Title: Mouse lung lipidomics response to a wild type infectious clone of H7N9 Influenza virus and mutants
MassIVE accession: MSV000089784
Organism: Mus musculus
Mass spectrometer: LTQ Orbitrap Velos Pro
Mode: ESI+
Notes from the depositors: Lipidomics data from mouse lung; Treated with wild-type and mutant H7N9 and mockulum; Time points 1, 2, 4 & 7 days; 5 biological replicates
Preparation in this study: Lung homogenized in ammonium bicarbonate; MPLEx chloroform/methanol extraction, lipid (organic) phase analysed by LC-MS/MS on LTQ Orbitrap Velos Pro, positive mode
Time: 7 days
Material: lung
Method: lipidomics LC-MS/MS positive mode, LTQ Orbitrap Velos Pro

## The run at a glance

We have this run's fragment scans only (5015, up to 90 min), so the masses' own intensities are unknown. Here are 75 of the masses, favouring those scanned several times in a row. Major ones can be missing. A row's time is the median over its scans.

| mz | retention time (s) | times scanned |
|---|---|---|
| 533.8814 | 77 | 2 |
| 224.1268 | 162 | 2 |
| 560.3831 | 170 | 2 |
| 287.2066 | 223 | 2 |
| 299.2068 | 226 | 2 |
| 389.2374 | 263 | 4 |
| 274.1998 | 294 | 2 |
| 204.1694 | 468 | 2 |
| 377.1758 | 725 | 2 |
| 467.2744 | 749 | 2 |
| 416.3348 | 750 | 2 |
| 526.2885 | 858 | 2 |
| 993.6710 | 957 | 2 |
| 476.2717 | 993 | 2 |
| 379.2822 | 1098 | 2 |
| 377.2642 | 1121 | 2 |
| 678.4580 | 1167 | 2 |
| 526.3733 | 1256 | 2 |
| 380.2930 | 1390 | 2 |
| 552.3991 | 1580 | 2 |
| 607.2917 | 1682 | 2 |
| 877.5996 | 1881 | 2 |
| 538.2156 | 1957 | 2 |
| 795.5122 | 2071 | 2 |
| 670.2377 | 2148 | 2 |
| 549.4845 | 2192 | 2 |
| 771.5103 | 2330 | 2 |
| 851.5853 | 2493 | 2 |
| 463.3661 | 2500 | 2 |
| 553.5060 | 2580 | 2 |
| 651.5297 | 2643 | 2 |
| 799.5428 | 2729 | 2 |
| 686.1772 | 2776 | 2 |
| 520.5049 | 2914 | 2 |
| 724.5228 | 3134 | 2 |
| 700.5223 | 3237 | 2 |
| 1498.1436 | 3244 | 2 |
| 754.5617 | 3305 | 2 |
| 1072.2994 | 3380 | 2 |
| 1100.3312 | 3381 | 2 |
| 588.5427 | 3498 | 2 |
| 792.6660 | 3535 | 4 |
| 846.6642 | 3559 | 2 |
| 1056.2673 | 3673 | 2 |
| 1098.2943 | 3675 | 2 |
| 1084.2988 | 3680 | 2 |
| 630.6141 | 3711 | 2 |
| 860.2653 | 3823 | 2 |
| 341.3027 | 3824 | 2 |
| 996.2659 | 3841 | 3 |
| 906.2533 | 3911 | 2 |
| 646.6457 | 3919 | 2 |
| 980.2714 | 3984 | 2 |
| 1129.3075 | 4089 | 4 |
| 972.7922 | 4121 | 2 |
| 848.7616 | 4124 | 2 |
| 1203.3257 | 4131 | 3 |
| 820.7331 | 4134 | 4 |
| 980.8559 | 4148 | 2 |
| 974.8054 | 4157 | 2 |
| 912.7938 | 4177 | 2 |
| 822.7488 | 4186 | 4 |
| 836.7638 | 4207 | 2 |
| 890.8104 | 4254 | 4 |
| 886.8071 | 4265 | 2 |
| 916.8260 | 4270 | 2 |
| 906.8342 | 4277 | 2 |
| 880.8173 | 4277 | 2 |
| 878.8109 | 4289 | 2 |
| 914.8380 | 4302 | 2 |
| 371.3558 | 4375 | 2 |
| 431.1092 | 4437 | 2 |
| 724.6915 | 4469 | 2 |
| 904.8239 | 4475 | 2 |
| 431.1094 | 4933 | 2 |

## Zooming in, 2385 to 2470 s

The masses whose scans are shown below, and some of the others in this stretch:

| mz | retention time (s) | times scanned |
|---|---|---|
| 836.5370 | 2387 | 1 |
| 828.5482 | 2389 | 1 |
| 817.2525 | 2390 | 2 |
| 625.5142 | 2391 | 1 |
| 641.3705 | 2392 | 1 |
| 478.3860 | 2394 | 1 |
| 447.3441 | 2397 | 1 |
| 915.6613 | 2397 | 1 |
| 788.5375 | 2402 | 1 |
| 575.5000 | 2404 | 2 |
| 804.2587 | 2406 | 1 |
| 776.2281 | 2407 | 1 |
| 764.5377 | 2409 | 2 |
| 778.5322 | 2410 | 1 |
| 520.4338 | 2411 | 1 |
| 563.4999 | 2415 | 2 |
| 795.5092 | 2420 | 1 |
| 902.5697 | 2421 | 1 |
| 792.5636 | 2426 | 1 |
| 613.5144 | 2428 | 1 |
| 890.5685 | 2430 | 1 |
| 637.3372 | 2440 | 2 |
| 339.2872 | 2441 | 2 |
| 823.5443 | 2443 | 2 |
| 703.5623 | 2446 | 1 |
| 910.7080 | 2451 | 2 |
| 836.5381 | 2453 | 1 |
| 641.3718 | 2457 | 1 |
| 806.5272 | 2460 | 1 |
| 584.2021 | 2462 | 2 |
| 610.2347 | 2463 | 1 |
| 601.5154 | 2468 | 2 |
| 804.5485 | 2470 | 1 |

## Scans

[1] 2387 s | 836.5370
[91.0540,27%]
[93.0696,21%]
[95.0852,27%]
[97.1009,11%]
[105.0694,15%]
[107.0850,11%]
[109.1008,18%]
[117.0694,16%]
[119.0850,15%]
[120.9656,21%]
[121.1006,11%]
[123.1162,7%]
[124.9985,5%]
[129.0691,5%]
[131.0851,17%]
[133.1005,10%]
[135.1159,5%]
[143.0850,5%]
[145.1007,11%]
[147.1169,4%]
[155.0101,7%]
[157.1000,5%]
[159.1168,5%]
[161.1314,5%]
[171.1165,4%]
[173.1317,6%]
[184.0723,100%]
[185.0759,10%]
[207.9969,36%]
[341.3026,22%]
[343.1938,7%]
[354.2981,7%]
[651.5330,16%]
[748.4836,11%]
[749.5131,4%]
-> Lipid PS 40:6 (C46H78NO10P, [M+H]+); chains and positions are not fixed. Estimated probability 0.97.
Assigned peaks: m/z 651.5330 C43H71O4+ (C3H8NO6P lost); m/z 354.2981 C21H40NO3+; m/z 341.3026 C21H41O3+; m/z 184.0723 C5H15NO4P+; m/z 173.1317 C13H17+; m/z 171.1165 C13H15+; m/z 161.1314 C12H17+; m/z 159.1168 C12H15+; m/z 157.1000 C12H13+; m/z 155.0101 C3H8O5P+; m/z 147.1169 C11H15+; m/z 145.1007 C11H13+; m/z 143.0850 C11H11+; m/z 135.1159 C10H15+; m/z 133.1005 C10H13+; m/z 131.0851 C10H11+; m/z 129.0691 C10H9+; m/z 124.9985 C2H6O4P+; m/z 123.1162 C9H15+; m/z 121.1006 C9H13+; m/z 119.0850 C9H11+; m/z 117.0694 C9H9+; m/z 109.1008 C8H13+; m/z 107.0850 C8H11+; m/z 105.0694 C8H9+; m/z 97.1009 C7H13+; m/z 95.0852 C7H11+; m/z 93.0696 C7H9+; m/z 91.0540 C7H7+

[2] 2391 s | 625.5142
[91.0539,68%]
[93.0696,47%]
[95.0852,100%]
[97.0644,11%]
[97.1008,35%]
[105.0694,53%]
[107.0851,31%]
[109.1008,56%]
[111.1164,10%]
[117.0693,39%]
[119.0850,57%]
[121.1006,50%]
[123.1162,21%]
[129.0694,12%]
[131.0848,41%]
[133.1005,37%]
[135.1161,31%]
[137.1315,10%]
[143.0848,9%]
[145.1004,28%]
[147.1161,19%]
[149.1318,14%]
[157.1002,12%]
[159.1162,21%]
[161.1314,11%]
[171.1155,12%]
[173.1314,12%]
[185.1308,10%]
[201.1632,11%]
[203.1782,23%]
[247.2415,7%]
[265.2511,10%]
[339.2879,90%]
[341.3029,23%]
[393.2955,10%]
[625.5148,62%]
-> Tentative composition C41H69O4+.
Assigned peaks: m/z 625.5148 C41H69O4+ precursor; m/z 341.3029 C21H41O3+; m/z 339.2879 C21H39O3+; m/z 265.2511 C18H33O+; m/z 247.2415 C18H31+; m/z 203.1782 C15H23+; m/z 201.1632 C15H21+; m/z 185.1308 C14H17+; m/z 173.1314 C13H17+; m/z 171.1155 C13H15+; m/z 161.1314 C12H17+; m/z 159.1162 C12H15+; m/z 157.1002 C12H13+; m/z 149.1318 C11H17+; m/z 147.1161 C11H15+; m/z 145.1004 C11H13+; m/z 143.0848 C11H11+; m/z 137.1315 C10H17+; m/z 135.1161 C10H15+; m/z 133.1005 C10H13+; m/z 131.0848 C10H11+; m/z 129.0694 C10H9+; m/z 123.1162 C9H15+; m/z 121.1006 C9H13+; m/z 119.0850 C9H11+; m/z 117.0693 C9H9+; m/z 111.1164 C8H15+; m/z 109.1008 C8H13+; m/z 107.0851 C8H11+; m/z 105.0694 C8H9+; m/z 97.1008 C7H13+; m/z 97.0644 C6H9O+; m/z 95.0852 C7H11+; m/z 93.0696 C7H9+; m/z 91.0539 C7H7+

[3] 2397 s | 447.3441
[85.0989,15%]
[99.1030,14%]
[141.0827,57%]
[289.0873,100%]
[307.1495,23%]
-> Tentative composition C28H47O4+. Another ion of the same compound would help confirm this. Some main peaks are unassigned, so the spectrum may be mixed.

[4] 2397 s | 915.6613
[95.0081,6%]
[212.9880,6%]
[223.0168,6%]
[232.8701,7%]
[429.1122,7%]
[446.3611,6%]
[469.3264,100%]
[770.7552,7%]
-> Tentative composition C56H92NaO8+. Estimated probability 0.72.
Assigned peaks: m/z 469.3264 C28H46NaO4+

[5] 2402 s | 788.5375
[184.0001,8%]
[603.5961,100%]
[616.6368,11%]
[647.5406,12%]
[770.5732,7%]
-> Tentative composition C42H79NO10P+.

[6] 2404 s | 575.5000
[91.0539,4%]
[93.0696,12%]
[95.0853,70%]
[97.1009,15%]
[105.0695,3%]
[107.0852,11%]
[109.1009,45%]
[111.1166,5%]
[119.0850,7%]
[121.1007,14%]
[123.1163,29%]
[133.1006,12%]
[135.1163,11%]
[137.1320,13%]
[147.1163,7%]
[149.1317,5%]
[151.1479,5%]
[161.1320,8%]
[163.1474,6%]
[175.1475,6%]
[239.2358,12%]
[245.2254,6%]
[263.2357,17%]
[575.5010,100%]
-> Ion formula C37H67O4+; adduct and structure open. Estimated probability 0.99. Likely class: Glycerolipids.
Assigned peaks: m/z 575.5010 C37H67O4+ precursor; m/z 263.2357 C18H31O+; m/z 245.2254 C18H29+; m/z 239.2358 C16H31O+; m/z 175.1475 C13H19+; m/z 163.1474 C12H19+; m/z 161.1320 C12H17+; m/z 151.1479 C11H19+; m/z 149.1317 C11H17+; m/z 147.1163 C11H15+; m/z 137.1320 C10H17+; m/z 135.1163 C10H15+; m/z 133.1006 C10H13+; m/z 123.1163 C9H15+; m/z 121.1007 C9H13+; m/z 119.0850 C9H11+; m/z 111.1166 C8H15+; m/z 109.1009 C8H13+; m/z 107.0852 C8H11+; m/z 105.0695 C8H9+; m/z 97.1009 C7H13+; m/z 95.0853 C7H11+; m/z 93.0696 C7H9+; m/z 91.0539 C7H7+

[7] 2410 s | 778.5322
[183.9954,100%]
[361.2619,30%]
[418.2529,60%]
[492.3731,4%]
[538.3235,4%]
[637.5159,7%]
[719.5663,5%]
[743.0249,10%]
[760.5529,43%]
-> Tentative composition C44H77NO8P+.

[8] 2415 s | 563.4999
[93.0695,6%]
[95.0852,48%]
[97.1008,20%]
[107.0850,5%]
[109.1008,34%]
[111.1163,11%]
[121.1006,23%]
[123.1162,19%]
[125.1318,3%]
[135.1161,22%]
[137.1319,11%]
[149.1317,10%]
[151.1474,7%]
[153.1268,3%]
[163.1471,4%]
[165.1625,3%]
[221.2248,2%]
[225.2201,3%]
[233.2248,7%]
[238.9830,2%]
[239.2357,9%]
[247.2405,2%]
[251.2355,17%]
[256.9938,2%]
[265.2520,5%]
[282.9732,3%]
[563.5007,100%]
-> Ion formula C36H67O4+; adduct and structure open. Estimated probability 0.99. Likely class: Glycerolipids.
Assigned peaks: m/z 563.5007 C36H67O4+ precursor; m/z 265.2520 C18H33O+; m/z 251.2355 C17H31O+; m/z 247.2405 C18H31+; m/z 239.2357 C16H31O+; m/z 233.2248 C17H29+; m/z 225.2201 C15H29O+; m/z 221.2248 C16H29+; m/z 165.1625 C12H21+; m/z 163.1471 C12H19+; m/z 153.1268 C10H17O+; m/z 151.1474 C11H19+; m/z 149.1317 C11H17+; m/z 137.1319 C10H17+; m/z 135.1161 C10H15+; m/z 125.1318 C9H17+; m/z 123.1162 C9H15+; m/z 121.1006 C9H13+; m/z 111.1163 C8H15+; m/z 109.1008 C8H13+; m/z 107.0850 C8H11+; m/z 97.1008 C7H13+; m/z 95.0852 C7H11+; m/z 93.0695 C7H9+

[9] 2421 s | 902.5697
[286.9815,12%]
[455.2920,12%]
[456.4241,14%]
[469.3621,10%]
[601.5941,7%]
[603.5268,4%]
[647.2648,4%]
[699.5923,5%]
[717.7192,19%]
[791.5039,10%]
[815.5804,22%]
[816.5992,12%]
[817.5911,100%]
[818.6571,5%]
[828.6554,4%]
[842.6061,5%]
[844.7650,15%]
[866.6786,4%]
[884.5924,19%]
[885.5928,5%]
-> Tentative composition C47H85NO13P+.

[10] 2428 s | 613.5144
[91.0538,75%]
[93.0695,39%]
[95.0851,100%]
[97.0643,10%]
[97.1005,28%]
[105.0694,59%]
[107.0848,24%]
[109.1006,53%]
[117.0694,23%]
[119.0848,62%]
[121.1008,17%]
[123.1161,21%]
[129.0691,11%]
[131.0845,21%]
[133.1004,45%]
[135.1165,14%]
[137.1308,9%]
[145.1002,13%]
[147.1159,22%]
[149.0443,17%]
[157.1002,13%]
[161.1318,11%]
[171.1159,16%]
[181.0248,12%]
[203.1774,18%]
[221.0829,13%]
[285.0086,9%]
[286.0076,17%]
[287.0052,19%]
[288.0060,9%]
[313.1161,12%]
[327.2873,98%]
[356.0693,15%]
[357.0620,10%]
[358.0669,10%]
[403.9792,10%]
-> Tentative composition C40H69O4+.
Assigned peaks: m/z 327.2873 C20H39O3+; m/z 203.1774 C15H23+; m/z 171.1159 C13H15+; m/z 161.1318 C12H17+; m/z 157.1002 C12H13+; m/z 147.1159 C11H15+; m/z 145.1002 C11H13+; m/z 135.1165 C10H15+; m/z 133.1004 C10H13+; m/z 131.0845 C10H11+; m/z 129.0691 C10H9+; m/z 123.1161 C9H15+; m/z 121.1008 C9H13+; m/z 119.0848 C9H11+; m/z 117.0694 C9H9+; m/z 109.1006 C8H13+; m/z 107.0848 C8H11+; m/z 105.0694 C8H9+; m/z 97.1005 C7H13+; m/z 97.0643 C6H9O+; m/z 95.0851 C7H11+; m/z 93.0695 C7H9+; m/z 91.0538 C7H7+

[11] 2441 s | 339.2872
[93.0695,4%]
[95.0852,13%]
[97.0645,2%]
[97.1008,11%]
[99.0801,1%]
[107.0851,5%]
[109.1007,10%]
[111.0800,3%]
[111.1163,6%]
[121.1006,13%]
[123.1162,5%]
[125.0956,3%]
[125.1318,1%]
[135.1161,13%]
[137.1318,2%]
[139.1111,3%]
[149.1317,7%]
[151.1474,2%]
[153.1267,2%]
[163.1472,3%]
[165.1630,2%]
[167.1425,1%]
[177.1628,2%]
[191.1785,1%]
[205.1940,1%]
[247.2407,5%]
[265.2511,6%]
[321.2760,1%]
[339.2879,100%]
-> C21H39O3+; most likely C21H40O4 as [M+H-H2O]+. No structure assigned. Estimated probability 0.84.
Assigned peaks: m/z 339.2879 C21H39O3+ precursor; m/z 321.2760 C21H37O2+ (H2O lost); m/z 265.2511 C18H33O+ (C3H6O2 lost); m/z 247.2407 C18H31+ (C3H8O3 lost); m/z 205.1940 C15H25+ (C6H14O3 lost); m/z 191.1785 C14H23+ (C7H16O3 lost); m/z 177.1628 C13H21+ (C8H18O3 lost); m/z 167.1425 C11H19O+ (C10H20O2 lost); m/z 165.1630 C12H21+ (C9H18O3 lost); m/z 163.1472 C12H19+ (C9H20O3 lost); m/z 153.1267 C10H17O+ (C11H22O2 lost); m/z 151.1474 C11H19+ (C10H20O3 lost); m/z 149.1317 C11H17+ (C10H22O3 lost); m/z 139.1111 C9H15O+; m/z 137.1318 C10H17+; m/z 135.1161 C10H15+; m/z 125.1318 C9H17+; m/z 125.0956 C8H13O+; m/z 123.1162 C9H15+; m/z 121.1006 C9H13+; m/z 111.1163 C8H15+; m/z 111.0800 C7H11O+; m/z 109.1007 C8H13+; m/z 107.0851 C8H11+; m/z 99.0801 C6H11O+; m/z 97.1008 C7H13+; m/z 97.0645 C6H9O+; m/z 95.0852 C7H11+; m/z 93.0695 C7H9+

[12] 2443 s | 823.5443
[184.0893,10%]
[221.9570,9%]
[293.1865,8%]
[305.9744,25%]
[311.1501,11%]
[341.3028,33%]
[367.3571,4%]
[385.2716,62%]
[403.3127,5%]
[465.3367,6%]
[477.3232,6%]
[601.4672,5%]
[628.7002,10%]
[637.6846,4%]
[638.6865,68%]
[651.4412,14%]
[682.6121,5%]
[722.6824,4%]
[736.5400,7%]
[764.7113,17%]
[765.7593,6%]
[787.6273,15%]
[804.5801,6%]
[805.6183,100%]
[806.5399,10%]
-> Tentative composition C46H80O10P+.

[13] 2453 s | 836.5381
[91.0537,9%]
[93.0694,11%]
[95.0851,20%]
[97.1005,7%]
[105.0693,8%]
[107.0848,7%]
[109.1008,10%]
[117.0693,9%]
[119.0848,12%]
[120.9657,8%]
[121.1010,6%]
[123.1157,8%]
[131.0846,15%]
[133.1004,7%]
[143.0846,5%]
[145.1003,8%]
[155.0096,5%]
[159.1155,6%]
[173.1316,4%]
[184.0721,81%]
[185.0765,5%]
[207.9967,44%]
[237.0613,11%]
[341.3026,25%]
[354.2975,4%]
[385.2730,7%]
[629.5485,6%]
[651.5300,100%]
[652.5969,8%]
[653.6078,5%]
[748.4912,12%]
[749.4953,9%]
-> Lipid: PS 40:6 (C46H78NO10P, [M+H]+). Sum composition; the individual chains are not resolved.
Assigned peaks: m/z 652.5969 C44H78NO2+ (C2HO8P lost); m/z 629.5485 C41H73O4+; m/z 385.2730 C25H37O3+; m/z 354.2975 C21H40NO3+; m/z 341.3026 C21H41O3+; m/z 237.0613 C11H11NO5+•; m/z 173.1316 C13H17+; m/z 159.1155 C12H15+; m/z 155.0096 C3H8O5P+; m/z 145.1003 C11H13+; m/z 143.0846 C11H11+; m/z 133.1004 C10H13+; m/z 131.0846 C10H11+; m/z 123.1157 C9H15+; m/z 121.1010 C9H13+; m/z 119.0848 C9H11+; m/z 117.0693 C9H9+; m/z 109.1008 C8H13+; m/z 107.0848 C8H11+; m/z 105.0693 C8H9+; m/z 97.1005 C7H13+; m/z 95.0851 C7H11+; m/z 93.0694 C7H9+; m/z 91.0537 C7H7+

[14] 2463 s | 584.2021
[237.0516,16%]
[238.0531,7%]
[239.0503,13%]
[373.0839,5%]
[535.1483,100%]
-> Tentative formulas, best first: C29H34N3O8S+ 0.12. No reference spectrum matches.

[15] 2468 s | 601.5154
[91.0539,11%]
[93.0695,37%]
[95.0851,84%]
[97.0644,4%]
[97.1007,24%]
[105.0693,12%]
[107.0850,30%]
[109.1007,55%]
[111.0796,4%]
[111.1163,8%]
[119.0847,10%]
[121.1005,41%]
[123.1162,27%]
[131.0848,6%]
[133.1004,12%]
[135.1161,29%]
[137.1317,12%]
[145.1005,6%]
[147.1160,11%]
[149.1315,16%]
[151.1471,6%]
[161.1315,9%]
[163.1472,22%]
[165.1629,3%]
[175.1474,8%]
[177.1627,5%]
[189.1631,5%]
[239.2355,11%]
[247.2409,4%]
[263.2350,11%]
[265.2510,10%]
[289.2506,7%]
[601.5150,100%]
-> C39H69O4+; most likely C39H70O5 as [M+H-H2O]+. No structure assigned. Estimated probability 0.96. Likely class: Glycerolipids.
Assigned peaks: m/z 601.5150 C39H69O4+ precursor; m/z 289.2506 C20H33O+; m/z 265.2510 C18H33O+; m/z 263.2350 C18H31O+; m/z 247.2409 C18H31+; m/z 239.2355 C16H31O+; m/z 189.1631 C14H21+; m/z 177.1627 C13H21+; m/z 175.1474 C13H19+; m/z 165.1629 C12H21+; m/z 163.1472 C12H19+; m/z 161.1315 C12H17+; m/z 151.1471 C11H19+; m/z 149.1315 C11H17+; m/z 147.1160 C11H15+; m/z 145.1005 C11H13+; m/z 137.1317 C10H17+; m/z 135.1161 C10H15+; m/z 133.1004 C10H13+; m/z 131.0848 C10H11+; m/z 123.1162 C9H15+; m/z 121.1005 C9H13+; m/z 119.0847 C9H11+; m/z 111.1163 C8H15+; m/z 111.0796 C7H11O+; m/z 109.1007 C8H13+; m/z 107.0850 C8H11+; m/z 105.0693 C8H9+; m/z 97.1007 C7H13+; m/z 97.0644 C6H9O+; m/z 95.0851 C7H11+; m/z 93.0695 C7H9+; m/z 91.0539 C7H7+

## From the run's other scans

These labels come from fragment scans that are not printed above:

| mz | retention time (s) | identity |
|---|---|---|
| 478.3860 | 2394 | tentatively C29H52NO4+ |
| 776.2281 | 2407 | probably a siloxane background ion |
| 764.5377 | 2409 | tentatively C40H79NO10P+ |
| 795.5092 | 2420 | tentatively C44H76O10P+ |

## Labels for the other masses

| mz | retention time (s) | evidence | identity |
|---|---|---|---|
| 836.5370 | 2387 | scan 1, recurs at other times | PS 40:6, C46H78NO10P [M+H]+ (perhaps background, or a peak's tail) |
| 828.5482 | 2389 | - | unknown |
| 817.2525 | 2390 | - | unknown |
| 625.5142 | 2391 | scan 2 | tentatively C41H69O4+ |
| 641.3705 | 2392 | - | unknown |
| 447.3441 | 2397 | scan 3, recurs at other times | tentatively C28H47O4+ (the spectrum may be mixed) (perhaps background, or a peak's tail) |
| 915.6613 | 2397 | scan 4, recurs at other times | tentatively C56H92NaO8+ (perhaps background, or a peak's tail) |
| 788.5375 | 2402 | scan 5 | tentatively C42H79NO10P+ |
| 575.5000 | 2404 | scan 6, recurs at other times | C37H67O4+ (perhaps background, or a peak's tail) |
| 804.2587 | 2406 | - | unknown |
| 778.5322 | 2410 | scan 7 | tentatively C44H77NO8P+ |
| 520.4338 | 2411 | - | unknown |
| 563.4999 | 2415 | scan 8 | C36H67O4+ |
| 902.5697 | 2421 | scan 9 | tentatively C47H85NO13P+ |
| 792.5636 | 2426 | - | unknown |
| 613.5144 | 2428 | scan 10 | tentatively C40H69O4+ |
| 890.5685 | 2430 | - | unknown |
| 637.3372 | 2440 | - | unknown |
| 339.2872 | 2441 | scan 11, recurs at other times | probably C21H40O4 [M+H-H2O]+ (perhaps background, or a peak's tail) |
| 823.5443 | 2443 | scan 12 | tentatively C46H80O10P+ |
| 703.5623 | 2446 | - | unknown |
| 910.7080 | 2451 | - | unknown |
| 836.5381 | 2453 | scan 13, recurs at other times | PS 40:6, C46H78NO10P [M+H]+ (perhaps background, or a peak's tail) |
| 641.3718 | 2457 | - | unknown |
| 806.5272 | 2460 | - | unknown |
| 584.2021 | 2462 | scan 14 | unknown |
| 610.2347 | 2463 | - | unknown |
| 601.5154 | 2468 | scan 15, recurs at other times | probably C39H70O5 [M+H-H2O]+ (perhaps background, or a peak's tail) |
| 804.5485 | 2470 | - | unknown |